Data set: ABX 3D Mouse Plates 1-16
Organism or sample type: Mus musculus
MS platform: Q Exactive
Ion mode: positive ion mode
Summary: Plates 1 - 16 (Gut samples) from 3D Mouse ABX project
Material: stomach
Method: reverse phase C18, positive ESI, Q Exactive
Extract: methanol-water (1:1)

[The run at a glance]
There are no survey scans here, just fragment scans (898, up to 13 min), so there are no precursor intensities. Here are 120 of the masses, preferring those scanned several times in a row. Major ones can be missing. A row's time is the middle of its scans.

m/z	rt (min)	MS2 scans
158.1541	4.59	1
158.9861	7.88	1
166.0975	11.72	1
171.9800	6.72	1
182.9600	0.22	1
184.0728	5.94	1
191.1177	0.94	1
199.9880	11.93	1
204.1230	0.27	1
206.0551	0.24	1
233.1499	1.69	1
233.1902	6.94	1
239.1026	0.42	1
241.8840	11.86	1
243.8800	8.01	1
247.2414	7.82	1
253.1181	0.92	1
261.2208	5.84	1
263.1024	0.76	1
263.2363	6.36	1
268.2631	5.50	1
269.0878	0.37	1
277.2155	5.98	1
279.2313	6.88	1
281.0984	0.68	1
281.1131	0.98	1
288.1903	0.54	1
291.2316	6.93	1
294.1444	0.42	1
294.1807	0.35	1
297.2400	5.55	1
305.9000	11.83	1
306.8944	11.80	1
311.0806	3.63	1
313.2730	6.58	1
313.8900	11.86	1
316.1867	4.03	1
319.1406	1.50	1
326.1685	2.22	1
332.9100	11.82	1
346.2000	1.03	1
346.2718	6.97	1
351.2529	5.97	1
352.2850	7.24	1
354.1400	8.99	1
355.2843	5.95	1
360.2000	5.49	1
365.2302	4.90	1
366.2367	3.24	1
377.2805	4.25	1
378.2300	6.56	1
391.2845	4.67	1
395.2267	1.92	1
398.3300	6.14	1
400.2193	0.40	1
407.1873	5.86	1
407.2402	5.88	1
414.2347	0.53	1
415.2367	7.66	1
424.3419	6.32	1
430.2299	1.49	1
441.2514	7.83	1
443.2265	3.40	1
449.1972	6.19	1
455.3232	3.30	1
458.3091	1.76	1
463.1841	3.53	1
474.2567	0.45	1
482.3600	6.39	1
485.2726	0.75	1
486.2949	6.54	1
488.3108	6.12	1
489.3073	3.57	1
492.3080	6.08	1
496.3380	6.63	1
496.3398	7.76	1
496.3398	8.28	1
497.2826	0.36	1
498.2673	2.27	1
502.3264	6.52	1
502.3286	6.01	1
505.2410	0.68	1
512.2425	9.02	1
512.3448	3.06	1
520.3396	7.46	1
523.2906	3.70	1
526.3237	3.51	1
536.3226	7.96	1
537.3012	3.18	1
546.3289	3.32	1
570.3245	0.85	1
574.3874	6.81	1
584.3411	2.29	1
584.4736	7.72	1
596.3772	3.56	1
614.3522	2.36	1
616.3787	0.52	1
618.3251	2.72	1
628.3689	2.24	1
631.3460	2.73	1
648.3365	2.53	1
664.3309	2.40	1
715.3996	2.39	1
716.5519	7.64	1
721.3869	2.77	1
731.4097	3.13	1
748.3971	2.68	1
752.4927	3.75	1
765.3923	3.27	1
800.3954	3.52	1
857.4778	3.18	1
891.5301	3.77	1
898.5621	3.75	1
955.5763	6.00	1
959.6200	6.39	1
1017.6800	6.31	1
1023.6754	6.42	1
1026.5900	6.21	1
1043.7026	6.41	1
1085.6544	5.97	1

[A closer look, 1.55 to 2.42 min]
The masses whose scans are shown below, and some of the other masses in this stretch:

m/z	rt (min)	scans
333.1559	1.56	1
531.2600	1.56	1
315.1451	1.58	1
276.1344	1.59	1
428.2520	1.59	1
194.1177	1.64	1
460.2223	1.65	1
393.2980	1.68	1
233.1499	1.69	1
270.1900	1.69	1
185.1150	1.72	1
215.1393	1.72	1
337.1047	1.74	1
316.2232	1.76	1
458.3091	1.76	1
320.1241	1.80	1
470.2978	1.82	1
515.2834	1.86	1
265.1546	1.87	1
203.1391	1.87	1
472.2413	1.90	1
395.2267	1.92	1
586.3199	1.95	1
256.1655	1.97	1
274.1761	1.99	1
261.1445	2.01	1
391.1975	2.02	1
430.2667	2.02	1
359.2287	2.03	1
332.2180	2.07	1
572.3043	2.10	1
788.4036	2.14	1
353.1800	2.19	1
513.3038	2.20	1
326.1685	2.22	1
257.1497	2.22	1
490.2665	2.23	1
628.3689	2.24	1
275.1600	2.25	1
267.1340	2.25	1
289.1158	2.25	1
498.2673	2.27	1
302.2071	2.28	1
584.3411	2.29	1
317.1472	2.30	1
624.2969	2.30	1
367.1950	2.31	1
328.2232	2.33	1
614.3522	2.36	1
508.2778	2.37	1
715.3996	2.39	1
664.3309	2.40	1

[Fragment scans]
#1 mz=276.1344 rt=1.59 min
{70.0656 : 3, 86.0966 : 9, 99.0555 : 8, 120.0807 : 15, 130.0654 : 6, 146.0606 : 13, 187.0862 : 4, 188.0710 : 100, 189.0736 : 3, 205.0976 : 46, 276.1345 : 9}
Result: [M+H]+ of C14H17N3O3; probably Alanyl-tryptophan, CC(N)C(=O)NC(Cc1c[nH]c2ccccc12)C(=O)O or a near isomer. Confidence 0.73.
Annotated peaks:
- 86.0966 = C5H12N+
- 99.0555 = C4H7N2O+
- 120.0807 = C8H10N+
- 130.0654 = C9H8N+
- 146.0606 = C9H8NO+
- 188.0710 = C11H10NO2+ (C3H8N2O lost)
- 205.0976 = C11H13N2O2+ (C3H5NO lost)
- 276.1345 = C14H18N3O3+ precursor

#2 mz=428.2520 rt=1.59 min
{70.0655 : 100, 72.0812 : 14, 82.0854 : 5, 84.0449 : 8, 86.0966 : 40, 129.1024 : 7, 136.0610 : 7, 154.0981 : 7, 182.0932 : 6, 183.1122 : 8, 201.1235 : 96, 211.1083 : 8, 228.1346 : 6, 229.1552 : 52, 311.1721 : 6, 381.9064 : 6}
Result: Ion formula probably C19H34N5O6+. Another ion of the same compound would help confirm this. Confidence 0.71.
Annotated peaks:
- 70.0655 = C4H8N+
- 72.0812 = C4H10N+
- 84.0449 = C4H6NO+
- 86.0966 = C5H12N+
- 129.1024 = C6H13N2O+
- 154.0981 = C7H12N3O+
- 182.0932 = C8H12N3O2+
- 183.1122 = C9H15N2O2+
- 201.1235 = C9H17N2O3+
- 211.1083 = C10H15N2O3+
- 228.1346 = C10H18N3O3+
- 229.1552 = C11H21N2O3+
- 311.1721 = C14H23N4O4+

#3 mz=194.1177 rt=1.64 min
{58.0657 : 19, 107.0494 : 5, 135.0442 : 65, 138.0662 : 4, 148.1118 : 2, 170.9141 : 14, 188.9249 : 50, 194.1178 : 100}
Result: [M]+ of C11H16NO2; a weak lead is (4-carboxyphenyl)methyl-trimethylazanium, C[N+](C)(C)Cc1ccc(C(=O)O)cc1 or something close to it. Confidence 0.52.
Annotated peaks:
- 58.0657 = C3H8N+
- 107.0494 = C7H7O+ (C4H9NO lost)
- 135.0442 = C8H7O2+ (C3H9N lost)
- 194.1178 = C11H16NO2+ precursor
Candidates for C11H16NO2 [M]+, with the chance of each:
- (4-carboxyphenyl)methyl-trimethylazanium, C[N+](C)(C)Cc1ccc(C(=O)O)cc1, p=0.43
- (3-carboxyphenyl)methyl-trimethylazanium, C[N+](C)(C)Cc1cccc(C(=O)O)c1, p=0.03
- something else, p=0.54

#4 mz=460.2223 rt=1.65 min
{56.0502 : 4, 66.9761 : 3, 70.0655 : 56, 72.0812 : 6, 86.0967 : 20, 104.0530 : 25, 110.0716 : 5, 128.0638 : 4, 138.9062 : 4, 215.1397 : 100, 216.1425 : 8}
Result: Ion formula probably C19H34N5O6S+. Confidence 0.85.
Annotated peaks:
- 56.0502 = C3H6N+
- 70.0655 = C4H8N+
- 72.0812 = C4H10N+
- 86.0967 = C5H12N+
- 104.0530 = C4H10NS+
- 110.0716 = C5H8N3+
- 215.1397 = C10H19N2O3+

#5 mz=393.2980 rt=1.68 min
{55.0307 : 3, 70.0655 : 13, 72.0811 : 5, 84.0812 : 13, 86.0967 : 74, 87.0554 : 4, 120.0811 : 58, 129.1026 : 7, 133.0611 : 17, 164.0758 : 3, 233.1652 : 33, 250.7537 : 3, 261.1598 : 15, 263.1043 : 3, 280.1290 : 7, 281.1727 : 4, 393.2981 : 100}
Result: By mass alone: 129.1026 C6H13N2O+, 120.0811 C8H10N+, 87.0554 C3H7N2O+, 86.0967 C5H12N+, 84.0812 C5H10N+, 72.0811 C4H10N+, 70.0655 C4H8N+. Possible markers: 120.0811 (phenylalanine immonium), 86.0967 (leucine or isoleucine immonium), 84.0812 (lysine or pipecolate immonium).

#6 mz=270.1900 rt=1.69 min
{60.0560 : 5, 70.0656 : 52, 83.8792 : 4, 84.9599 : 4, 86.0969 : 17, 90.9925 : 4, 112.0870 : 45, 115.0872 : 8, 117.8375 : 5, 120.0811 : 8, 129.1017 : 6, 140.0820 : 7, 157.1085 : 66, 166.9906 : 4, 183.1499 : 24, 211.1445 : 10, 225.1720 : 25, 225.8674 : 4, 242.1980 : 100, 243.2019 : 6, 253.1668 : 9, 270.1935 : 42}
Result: Ion formula probably C12H24N5O2+. Confidence 0.79.
Annotated peaks:
- 70.0656 = C4H8N+
- 86.0969 = C5H12N+
- 112.0870 = C5H10N3+
- 115.0872 = C5H11N2O+
- 120.0811 = C8H10N+
- 129.1017 = C6H13N2O+
- 140.0820 = C6H10N3O+
- 157.1085 = C6H13N4O+
- 183.1499 = C10H19N2O+ (C2H5N3O lost)
- 211.1445 = C11H19N2O2+ (CH5N3 lost)
- 225.1720 = C11H21N4O+ (CH3NO lost)
- 242.1980 = C11H24N5O+ (CO lost)
- 253.1668 = C12H21N4O2+ (NH3 lost)
- 270.1935 = C12H24N5O2+ precursor

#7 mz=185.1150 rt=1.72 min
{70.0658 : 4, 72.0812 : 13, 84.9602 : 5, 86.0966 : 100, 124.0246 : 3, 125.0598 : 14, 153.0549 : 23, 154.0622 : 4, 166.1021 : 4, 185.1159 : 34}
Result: By mass alone: 125.0598 C7H9O2+.

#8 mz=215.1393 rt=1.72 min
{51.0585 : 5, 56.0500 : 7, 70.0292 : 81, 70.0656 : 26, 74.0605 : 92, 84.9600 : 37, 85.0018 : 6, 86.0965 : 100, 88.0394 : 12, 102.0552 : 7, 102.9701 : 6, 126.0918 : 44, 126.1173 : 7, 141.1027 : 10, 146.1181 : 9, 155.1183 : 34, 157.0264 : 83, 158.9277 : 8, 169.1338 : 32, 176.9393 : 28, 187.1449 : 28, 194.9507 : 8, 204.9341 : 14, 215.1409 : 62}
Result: Losses from the precursor: CO to 187.1449, CH2O2 to 169.1338, C2H4O2 to 155.1183, C5H7NO3 to 86.0965. By mass alone: 169.1338 C9H17N2O+, 155.1183 C8H15N2O+, 146.1181 C7H16NO2+, 141.1027 C7H13N2O+, 126.0918 C7H12NO+, 102.0552 C4H8NO2+, 88.0394 C3H6NO2+, 86.0965 C5H12N+, 74.0605 C3H8NO+, 70.0656 C4H8N+, 70.0292 C3H4NO+, 56.0500 C3H6N+. Possible markers: 86.0965 (leucine or isoleucine immonium), 70.0656 (proline immonium).

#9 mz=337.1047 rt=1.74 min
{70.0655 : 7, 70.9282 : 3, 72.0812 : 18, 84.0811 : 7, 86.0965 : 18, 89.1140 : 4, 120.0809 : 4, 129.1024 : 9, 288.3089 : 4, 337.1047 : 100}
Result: Ion formula probably C15H18N3O4S+. What was isolated is the M+1 isotope of that ion. Confidence 0.52.

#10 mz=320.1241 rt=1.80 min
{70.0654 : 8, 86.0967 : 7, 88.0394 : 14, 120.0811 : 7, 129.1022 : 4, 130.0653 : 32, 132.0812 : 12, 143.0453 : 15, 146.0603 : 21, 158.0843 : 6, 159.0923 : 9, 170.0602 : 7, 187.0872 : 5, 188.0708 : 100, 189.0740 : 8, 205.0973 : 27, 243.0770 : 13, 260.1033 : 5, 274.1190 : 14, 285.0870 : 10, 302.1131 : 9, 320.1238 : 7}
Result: [M+H]+ of C15H17N3O5; probably aspartyltryptophan, NC(CC(=O)O)C(=O)NC(Cc1c[nH]c2ccccc12)C(=O)O or a near isomer. Confidence 0.72.
Annotated peaks:
- 70.0654 = C4H8N+
- 86.0967 = C5H12N+
- 88.0394 = C3H6NO2+
- 120.0811 = C8H10N+
- 129.1022 = C6H13N2O+
- 130.0653 = C9H8N+
- 132.0812 = C9H10N+
- 143.0453 = C5H7N2O3+
- 146.0603 = C9H8NO+
- 159.0923 = C10H11N2+
- 170.0602 = C11H8NO+
- 187.0872 = C11H11N2O+
- 188.0708 = C11H10NO2+
- 205.0973 = C11H13N2O2+
- 243.0770 = C13H11N2O3+ (C2H7NO2 lost)
- 260.1033 = C13H14N3O3+ (C2H4O2 lost)
- 274.1190 = C14H16N3O3+ (CH2O2 lost)
- 285.0870 = C15H13N2O4+ (H2O + NH3 lost)
- 302.1131 = C15H16N3O4+ (H2O lost)
- 320.1238 = C15H18N3O5+ precursor

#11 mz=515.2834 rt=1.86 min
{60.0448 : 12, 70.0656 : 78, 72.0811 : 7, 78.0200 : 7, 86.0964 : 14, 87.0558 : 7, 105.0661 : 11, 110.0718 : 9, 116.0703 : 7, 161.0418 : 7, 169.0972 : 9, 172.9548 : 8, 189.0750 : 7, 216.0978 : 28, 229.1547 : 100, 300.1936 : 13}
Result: By mass alone: 169.0972 C8H13N2O2+, 116.0703 C5H10NO2+, 105.0661 C3H9N2O2+, 87.0558 C3H7N2O+, 86.0964 C5H12N+, 72.0811 C4H10N+, 70.0656 C4H8N+, 60.0448 C2H6NO+. Possible markers: 70.0656 (proline immonium).

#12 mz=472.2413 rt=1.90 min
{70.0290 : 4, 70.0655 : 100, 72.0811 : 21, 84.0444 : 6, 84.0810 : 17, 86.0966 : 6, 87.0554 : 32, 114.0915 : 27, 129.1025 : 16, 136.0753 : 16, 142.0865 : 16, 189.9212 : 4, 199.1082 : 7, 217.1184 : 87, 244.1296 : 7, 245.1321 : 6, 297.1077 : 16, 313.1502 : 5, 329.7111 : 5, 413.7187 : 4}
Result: Likely formula C20H33N5O8 ([M+H]+, ion C20H34N5O8+). Confidence 0.75.
Annotated peaks:
- 70.0290 = C3H4NO+
- 70.0655 = C4H8N+
- 72.0811 = C4H10N+
- 84.0444 = C4H6NO+
- 84.0810 = C5H10N+
- 86.0966 = C5H12N+
- 87.0554 = C3H7N2O+
- 114.0915 = C6H12NO+
- 129.1025 = C6H13N2O+
- 136.0753 = C8H10NO+
- 142.0865 = C7H12NO2+
- 199.1082 = C9H15N2O3+
- 217.1184 = C9H17N2O4+
- 244.1296 = C10H18N3O4+
- 297.1077 = C13H17N2O6+
- 313.1502 = C13H21N4O5+
Candidates for C20H33N5O8 [M+H]+, with the chance of each:
- CC(=O)NC(C(=O)NC(CC(N)=O)C(=O)N1CCCC1C(=O)NC(C(=O)O)C(C)O)C(C)C (in silico), p=0.13
- something else, p=0.87

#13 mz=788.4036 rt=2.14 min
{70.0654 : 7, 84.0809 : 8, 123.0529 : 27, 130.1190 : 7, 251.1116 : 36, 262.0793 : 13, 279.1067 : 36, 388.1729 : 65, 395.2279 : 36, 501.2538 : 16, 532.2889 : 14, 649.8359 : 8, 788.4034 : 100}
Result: By mass alone: 84.0809 C5H10N+, 70.0654 C4H8N+.

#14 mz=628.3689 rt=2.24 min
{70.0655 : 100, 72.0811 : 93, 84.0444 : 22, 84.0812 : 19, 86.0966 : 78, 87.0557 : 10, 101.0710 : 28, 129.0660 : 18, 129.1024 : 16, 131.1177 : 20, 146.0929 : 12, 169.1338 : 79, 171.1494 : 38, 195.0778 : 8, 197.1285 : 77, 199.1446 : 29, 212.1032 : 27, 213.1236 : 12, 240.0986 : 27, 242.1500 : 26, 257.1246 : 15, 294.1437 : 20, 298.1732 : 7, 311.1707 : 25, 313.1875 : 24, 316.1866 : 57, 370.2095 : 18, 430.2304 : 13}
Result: Ion formula probably C33H50N5O7+. Confidence 0.54.
Annotated peaks:
- 70.0655 = C4H8N+
- 72.0811 = C4H10N+
- 84.0444 = C4H6NO+
- 84.0812 = C5H10N+
- 86.0966 = C5H12N+
- 87.0557 = C3H7N2O+
- 101.0710 = C4H9N2O+
- 129.0660 = C5H9N2O2+
- 129.1024 = C6H13N2O+
- 131.1177 = C6H15N2O+
- 146.0929 = C5H12N3O2+
- 169.1338 = C9H17N2O+
- 171.1494 = C9H19N2O+
- 197.1285 = C10H17N2O2+
- 199.1446 = C10H19N2O2+
- 212.1032 = C9H14N3O3+
- 213.1236 = C10H17N2O3+
- 240.0986 = C10H14N3O4+
- 242.1500 = C11H20N3O3+
- 257.1246 = C10H17N4O4+
- 298.1732 = C9H24N5O6+
- 311.1707 = C14H23N4O4+
- 313.1875 = C14H25N4O4+
- 316.1866 = C14H26N3O5+
- 370.2095 = C16H28N5O5+
- 430.2304 = C18H32N5O7+

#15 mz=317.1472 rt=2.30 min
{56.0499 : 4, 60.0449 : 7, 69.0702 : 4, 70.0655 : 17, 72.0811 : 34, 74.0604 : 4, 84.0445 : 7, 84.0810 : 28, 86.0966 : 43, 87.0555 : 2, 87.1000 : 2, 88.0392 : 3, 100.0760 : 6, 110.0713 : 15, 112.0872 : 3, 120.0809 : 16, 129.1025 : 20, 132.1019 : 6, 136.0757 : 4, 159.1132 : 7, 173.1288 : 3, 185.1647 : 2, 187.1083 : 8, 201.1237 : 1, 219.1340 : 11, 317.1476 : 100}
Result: Likely formula C15H22N2O4 ([M+Na]+, ion C15H22N2NaO4+). Another ion of the same compound would help confirm this. Confidence 0.71.
Annotated peaks:
- 56.0499 = C3H6N+
- 60.0449 = C2H6NO+
- 69.0702 = C5H9+
- 70.0655 = C4H8N+
- 72.0811 = C4H10N+
- 74.0604 = C3H8NO+
- 84.0445 = C4H6NO+
- 84.0810 = C5H10N+
- 86.0966 = C5H12N+
- 87.0555 = C3H7N2O+
- 88.0392 = C3H6NO2+
- 100.0760 = C5H10NO+
- 120.0809 = C8H10N+
- 129.1025 = C6H13N2O+
- 132.1019 = C6H14NO2+
- 136.0757 = C8H10NO+
- 159.1132 = C7H15N2O2+
- 173.1288 = C8H17N2O2+
- 187.1083 = C8H15N2O3+
- 219.1340 = C9H19N2O4+ (C6H3Na lost)
- 317.1476 = C15H22N2NaO4+ precursor

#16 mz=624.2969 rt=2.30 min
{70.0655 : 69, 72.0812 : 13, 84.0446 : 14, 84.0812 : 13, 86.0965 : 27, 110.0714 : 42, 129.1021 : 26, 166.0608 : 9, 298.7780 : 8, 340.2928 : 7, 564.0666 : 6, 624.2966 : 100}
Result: Ion formula probably C25H43N7NaO10+. Another ion of the same compound would help confirm this. Confidence 0.71.
Annotated peaks:
- 70.0655 = C4H8N+
- 72.0812 = C4H10N+
- 84.0446 = C4H6NO+
- 84.0812 = C5H10N+
- 86.0965 = C5H12N+
- 110.0714 = C5H8N3+
- 129.1021 = C6H13N2O+
- 166.0608 = C7H8N3O2+
- 340.2928 = C17H39N3NaO2+
- 624.2966 = C25H43N7NaO10+ precursor

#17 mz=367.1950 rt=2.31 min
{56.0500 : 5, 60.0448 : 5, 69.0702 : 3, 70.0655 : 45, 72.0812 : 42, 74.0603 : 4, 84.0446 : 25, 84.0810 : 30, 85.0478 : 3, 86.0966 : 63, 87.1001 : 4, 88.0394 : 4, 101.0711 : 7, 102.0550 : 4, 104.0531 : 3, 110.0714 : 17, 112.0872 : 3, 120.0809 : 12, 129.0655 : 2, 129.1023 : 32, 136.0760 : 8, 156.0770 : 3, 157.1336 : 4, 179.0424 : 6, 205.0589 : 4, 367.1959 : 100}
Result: Ion formula probably C15H28N4NaO5+. Another ion of the same compound would help confirm this. Confidence 0.54.
Annotated peaks:
- 56.0500 = C3H6N+
- 60.0448 = C2H6NO+
- 69.0702 = C5H9+
- 70.0655 = C4H8N+
- 72.0812 = C4H10N+
- 74.0603 = C3H8NO+
- 84.0446 = C4H6NO+
- 84.0810 = C5H10N+
- 86.0966 = C5H12N+
- 88.0394 = C3H6NO2+
- 101.0711 = C4H9N2O+
- 102.0550 = C4H8NO2+
- 110.0714 = C5H8N3+
- 112.0872 = C5H10N3+
- 120.0809 = C8H10N+
- 129.1023 = C6H13N2O+
- 136.0760 = C8H10NO+
- 156.0770 = C6H10N3O2+
- 157.1336 = C8H17N2O+
- 179.0424 = C6H8N2NaO3+
- 205.0589 = C8H10N2NaO3+
- 367.1959 = C15H28N4NaO5+ precursor

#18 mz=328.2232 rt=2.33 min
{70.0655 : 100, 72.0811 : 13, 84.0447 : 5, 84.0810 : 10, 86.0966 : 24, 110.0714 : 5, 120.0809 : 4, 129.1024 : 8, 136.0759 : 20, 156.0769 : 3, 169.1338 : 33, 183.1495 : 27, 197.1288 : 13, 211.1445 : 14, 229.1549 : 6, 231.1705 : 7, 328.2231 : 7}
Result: Likely formula C16H29N3O4 ([M+H]+, ion C16H30N3O4+). Confidence 0.91.
Annotated peaks:
- 70.0655 = C4H8N+
- 72.0811 = C4H10N+
- 84.0447 = C4H6NO+
- 84.0810 = C5H10N+
- 86.0966 = C5H12N+
- 110.0714 = C5H8N3+
- 120.0809 = C8H10N+
- 129.1024 = C6H13N2O+
- 136.0759 = C8H10NO+
- 169.1338 = C9H17N2O+
- 183.1495 = C10H19N2O+
- 197.1288 = C10H17N2O2+
- 211.1445 = C11H19N2O2+
- 229.1549 = C11H21N2O3+ (C5H9NO lost)
- 231.1705 = C11H23N2O3+ (C5H7NO lost)
- 328.2231 = C16H30N3O4+ precursor
Candidates for C16H29N3O4 [M+H]+, with the chance of each:
- Ile-Pro-Val, CCC(C)C(N)C(=O)N1CCCC1C(=O)NC(C(=O)O)C(C)C, p=0.28
- Leu-Pro-Val, CC(C)CC(N)C(=O)N1CCCC1C(=O)NC(C(=O)O)C(C)C, p=0.10
- CCC(C)C(NC(=O)C1CCCN1C(=O)C(N)C(C)C)C(=O)O, p=0.03
- something else, p=0.59

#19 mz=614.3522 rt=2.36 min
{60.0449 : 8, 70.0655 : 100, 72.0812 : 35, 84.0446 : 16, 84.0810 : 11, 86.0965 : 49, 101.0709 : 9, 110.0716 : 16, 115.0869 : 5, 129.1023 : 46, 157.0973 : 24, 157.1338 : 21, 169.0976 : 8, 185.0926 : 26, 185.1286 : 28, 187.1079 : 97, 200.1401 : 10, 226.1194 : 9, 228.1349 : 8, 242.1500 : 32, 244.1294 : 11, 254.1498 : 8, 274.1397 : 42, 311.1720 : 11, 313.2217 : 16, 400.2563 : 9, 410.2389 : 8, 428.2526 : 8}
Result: Likely formula C27H47N7O9 ([M+H]+, ion C27H48N7O9+). Confidence 0.85. Class: Polypeptides.
Annotated peaks:
- 60.0449 = C2H6NO+
- 70.0655 = C4H8N+
- 72.0812 = C4H10N+
- 84.0446 = C4H6NO+
- 84.0810 = C5H10N+
- 86.0965 = C5H12N+
- 101.0709 = C4H9N2O+
- 110.0716 = C5H8N3+
- 115.0869 = C5H11N2O+
- 129.1023 = C6H13N2O+
- 157.0973 = C7H13N2O2+
- 157.1338 = C8H17N2O+
- 169.0976 = C8H13N2O2+
- 185.0926 = C8H13N2O3+
- 185.1286 = C9H17N2O2+
- 187.1079 = C8H15N2O3+
- 200.1401 = C9H18N3O2+
- 226.1194 = C10H16N3O3+
- 228.1349 = C10H18N3O3+
- 242.1500 = C11H20N3O3+
- 244.1294 = C10H18N3O4+
- 254.1498 = C12H20N3O3+
- 274.1397 = C11H20N3O5+
- 311.1720 = C14H23N4O4+
- 313.2217 = C13H27N7O2+•
Candidates for C27H47N7O9 [M+H]+, with the chance of each:
- CC(C)CC(N)C(=O)NC(C)C(=O)NCC(=O)NC(C(=O)NC(CO)C(=O)N1CCCC1C(=O)NC(C)C(=O)O)C(C)C (in silico), p=0.11
- something else, p=0.89

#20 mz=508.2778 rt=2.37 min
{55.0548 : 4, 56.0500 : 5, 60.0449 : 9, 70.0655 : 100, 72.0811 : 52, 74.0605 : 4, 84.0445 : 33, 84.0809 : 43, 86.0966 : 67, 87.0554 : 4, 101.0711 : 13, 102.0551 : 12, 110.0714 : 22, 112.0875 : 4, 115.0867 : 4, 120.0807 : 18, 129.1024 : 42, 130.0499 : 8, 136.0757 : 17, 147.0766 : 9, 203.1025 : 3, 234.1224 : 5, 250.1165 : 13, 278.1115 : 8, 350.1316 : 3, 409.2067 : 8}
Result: Ion formula probably C24H38N5O7+. Another ion of the same compound would help confirm this. Confidence 0.84.
Annotated peaks:
- 56.0500 = C3H6N+
- 60.0449 = C2H6NO+
- 70.0655 = C4H8N+
- 72.0811 = C4H10N+
- 74.0605 = C3H8NO+
- 84.0445 = C4H6NO+
- 84.0809 = C5H10N+
- 86.0966 = C5H12N+
- 101.0711 = C4H9N2O+
- 102.0551 = C4H8NO2+
- 110.0714 = C5H8N3+
- 115.0867 = C5H11N2O+
- 120.0807 = C8H10N+
- 129.1024 = C6H13N2O+
- 130.0499 = C5H8NO3+
- 136.0757 = C8H10NO+
- 147.0766 = C5H11N2O3+

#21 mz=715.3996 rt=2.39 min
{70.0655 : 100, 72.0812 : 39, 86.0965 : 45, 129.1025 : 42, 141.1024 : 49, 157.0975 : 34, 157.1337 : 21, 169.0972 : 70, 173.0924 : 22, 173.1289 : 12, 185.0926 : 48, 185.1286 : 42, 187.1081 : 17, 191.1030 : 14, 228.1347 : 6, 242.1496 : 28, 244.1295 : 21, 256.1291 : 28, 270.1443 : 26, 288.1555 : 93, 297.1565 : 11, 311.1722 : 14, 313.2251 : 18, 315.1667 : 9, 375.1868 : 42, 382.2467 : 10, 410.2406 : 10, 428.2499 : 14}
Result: Ion formula probably C31H55N8O11+. Confidence 0.69.
Annotated peaks:
- 70.0655 = C4H8N+
- 72.0812 = C4H10N+
- 86.0965 = C5H12N+
- 129.1025 = C6H13N2O+
- 141.1024 = C7H13N2O+
- 157.0975 = C7H13N2O2+
- 157.1337 = C8H17N2O+
- 169.0972 = C8H13N2O2+
- 173.0924 = C7H13N2O3+
- 173.1289 = C8H17N2O2+
- 185.0926 = C8H13N2O3+
- 185.1286 = C9H17N2O2+
- 187.1081 = C8H15N2O3+
- 191.1030 = C7H15N2O4+
- 228.1347 = C10H18N3O3+
- 242.1496 = C11H20N3O3+
- 244.1295 = C10H18N3O4+
- 256.1291 = C11H18N3O4+
- 270.1443 = C12H20N3O4+
- 288.1555 = C12H22N3O5+
Candidates for C31H54N8O11 [M+H]+, with the chance of each:
- CC(C)CC(N)C(=O)NC(C)C(=O)NCC(=O)NC(C(=O)NC(CO)C(=O)N1CCCC1C(=O)NC(C)C(=O)NC(C(=O)O)C(C)O)C(C)C (in silico), p=0.12
- something else, p=0.88

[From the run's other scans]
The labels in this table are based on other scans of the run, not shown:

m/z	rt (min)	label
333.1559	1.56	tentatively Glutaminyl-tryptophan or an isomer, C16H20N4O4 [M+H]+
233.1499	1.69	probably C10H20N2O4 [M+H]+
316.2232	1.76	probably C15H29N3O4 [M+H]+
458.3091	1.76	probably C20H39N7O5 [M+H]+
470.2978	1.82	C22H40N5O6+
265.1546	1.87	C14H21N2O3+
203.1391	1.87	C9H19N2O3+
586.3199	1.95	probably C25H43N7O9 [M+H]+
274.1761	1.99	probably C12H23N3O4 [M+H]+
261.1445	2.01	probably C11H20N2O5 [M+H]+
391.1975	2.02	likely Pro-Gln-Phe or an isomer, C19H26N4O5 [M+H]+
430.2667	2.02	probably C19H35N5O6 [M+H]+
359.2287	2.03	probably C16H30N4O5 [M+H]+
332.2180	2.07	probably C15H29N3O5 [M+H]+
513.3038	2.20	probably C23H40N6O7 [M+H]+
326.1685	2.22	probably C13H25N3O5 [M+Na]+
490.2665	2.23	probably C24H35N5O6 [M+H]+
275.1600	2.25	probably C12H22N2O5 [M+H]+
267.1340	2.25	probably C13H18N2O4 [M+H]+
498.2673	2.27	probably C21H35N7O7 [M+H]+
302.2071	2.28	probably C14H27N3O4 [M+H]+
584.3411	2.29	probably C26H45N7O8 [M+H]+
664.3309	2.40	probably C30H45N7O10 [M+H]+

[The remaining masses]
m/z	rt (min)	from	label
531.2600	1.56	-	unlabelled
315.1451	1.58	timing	probably [M+H-H2O]+ of the molecule that gives 333.1559 (tentatively Glutaminyl-tryptophan or an isomer)
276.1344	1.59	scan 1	likely Alanyl-tryptophan or an isomer, C14H17N3O3 [M+H]+
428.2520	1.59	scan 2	tentatively C19H34N5O6+
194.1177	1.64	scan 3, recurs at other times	tentatively (4-carboxyphenyl)methyl-trimethylazanium or an isomer, C11H16NO2 [M]+, usually a lab contaminant (perhaps background, or a peak's tail)
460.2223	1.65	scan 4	tentatively C19H34N5O6S+
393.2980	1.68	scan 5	unlabelled
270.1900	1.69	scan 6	tentatively C12H24N5O2+
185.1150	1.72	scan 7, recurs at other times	unlabelled (perhaps background, or a peak's tail)
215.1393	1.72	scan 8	unlabelled
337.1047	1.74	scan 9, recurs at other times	perhaps an isotope peak of C15H18N3O4S+ (perhaps background, or a peak's tail)
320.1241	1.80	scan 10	likely aspartyltryptophan or an isomer, C15H17N3O5 [M+H]+
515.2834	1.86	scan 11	unlabelled
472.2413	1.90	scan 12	probably C20H33N5O8 [M+H]+
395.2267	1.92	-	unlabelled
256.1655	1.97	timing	probably [M+H-H2O]+ of the molecule that gives 274.1761 (C12H23N3O4)
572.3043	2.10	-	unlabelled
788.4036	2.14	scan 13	unlabelled
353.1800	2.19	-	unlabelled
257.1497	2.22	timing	probably [M+H-H2O]+ of the molecule that gives 275.1600 (C12H22N2O5)
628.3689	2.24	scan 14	tentatively C33H50N5O7+
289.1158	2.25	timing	probably [M+Na]+ of the molecule that gives 267.1340 (C13H18N2O4)
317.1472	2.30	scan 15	probably C15H22N2O4 [M+Na]+
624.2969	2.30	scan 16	tentatively C25H43N7NaO10+
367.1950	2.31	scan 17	tentatively C15H28N4NaO5+
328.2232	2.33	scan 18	probably C16H29N3O4 [M+H]+
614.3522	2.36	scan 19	probably C27H47N7O9 [M+H]+
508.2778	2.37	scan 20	tentatively C24H38N5O7+
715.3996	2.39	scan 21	tentatively C31H55N8O11+

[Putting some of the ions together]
- At 1.56 min, 2 masses probably come from one molecule, tentatively Glutaminyl-tryptophan or an isomer (C16H20N4O4): 333.1559 [M+H]+ and 315.1451 [M+H-H2O]+.
- At 1.99 min, 2 masses probably come from one molecule, C12H23N3O4: 274.1761 [M+H]+ and 256.1655 [M+H-H2O]+.
- At 2.25 min, 2 masses probably come from one molecule, C12H22N2O5: 275.1600 [M+H]+ and 257.1497 [M+H-H2O]+.
- At 2.25 min, 2 masses probably come from one molecule, C13H18N2O4: 267.1340 [M+H]+ and 289.1158 [M+Na]+.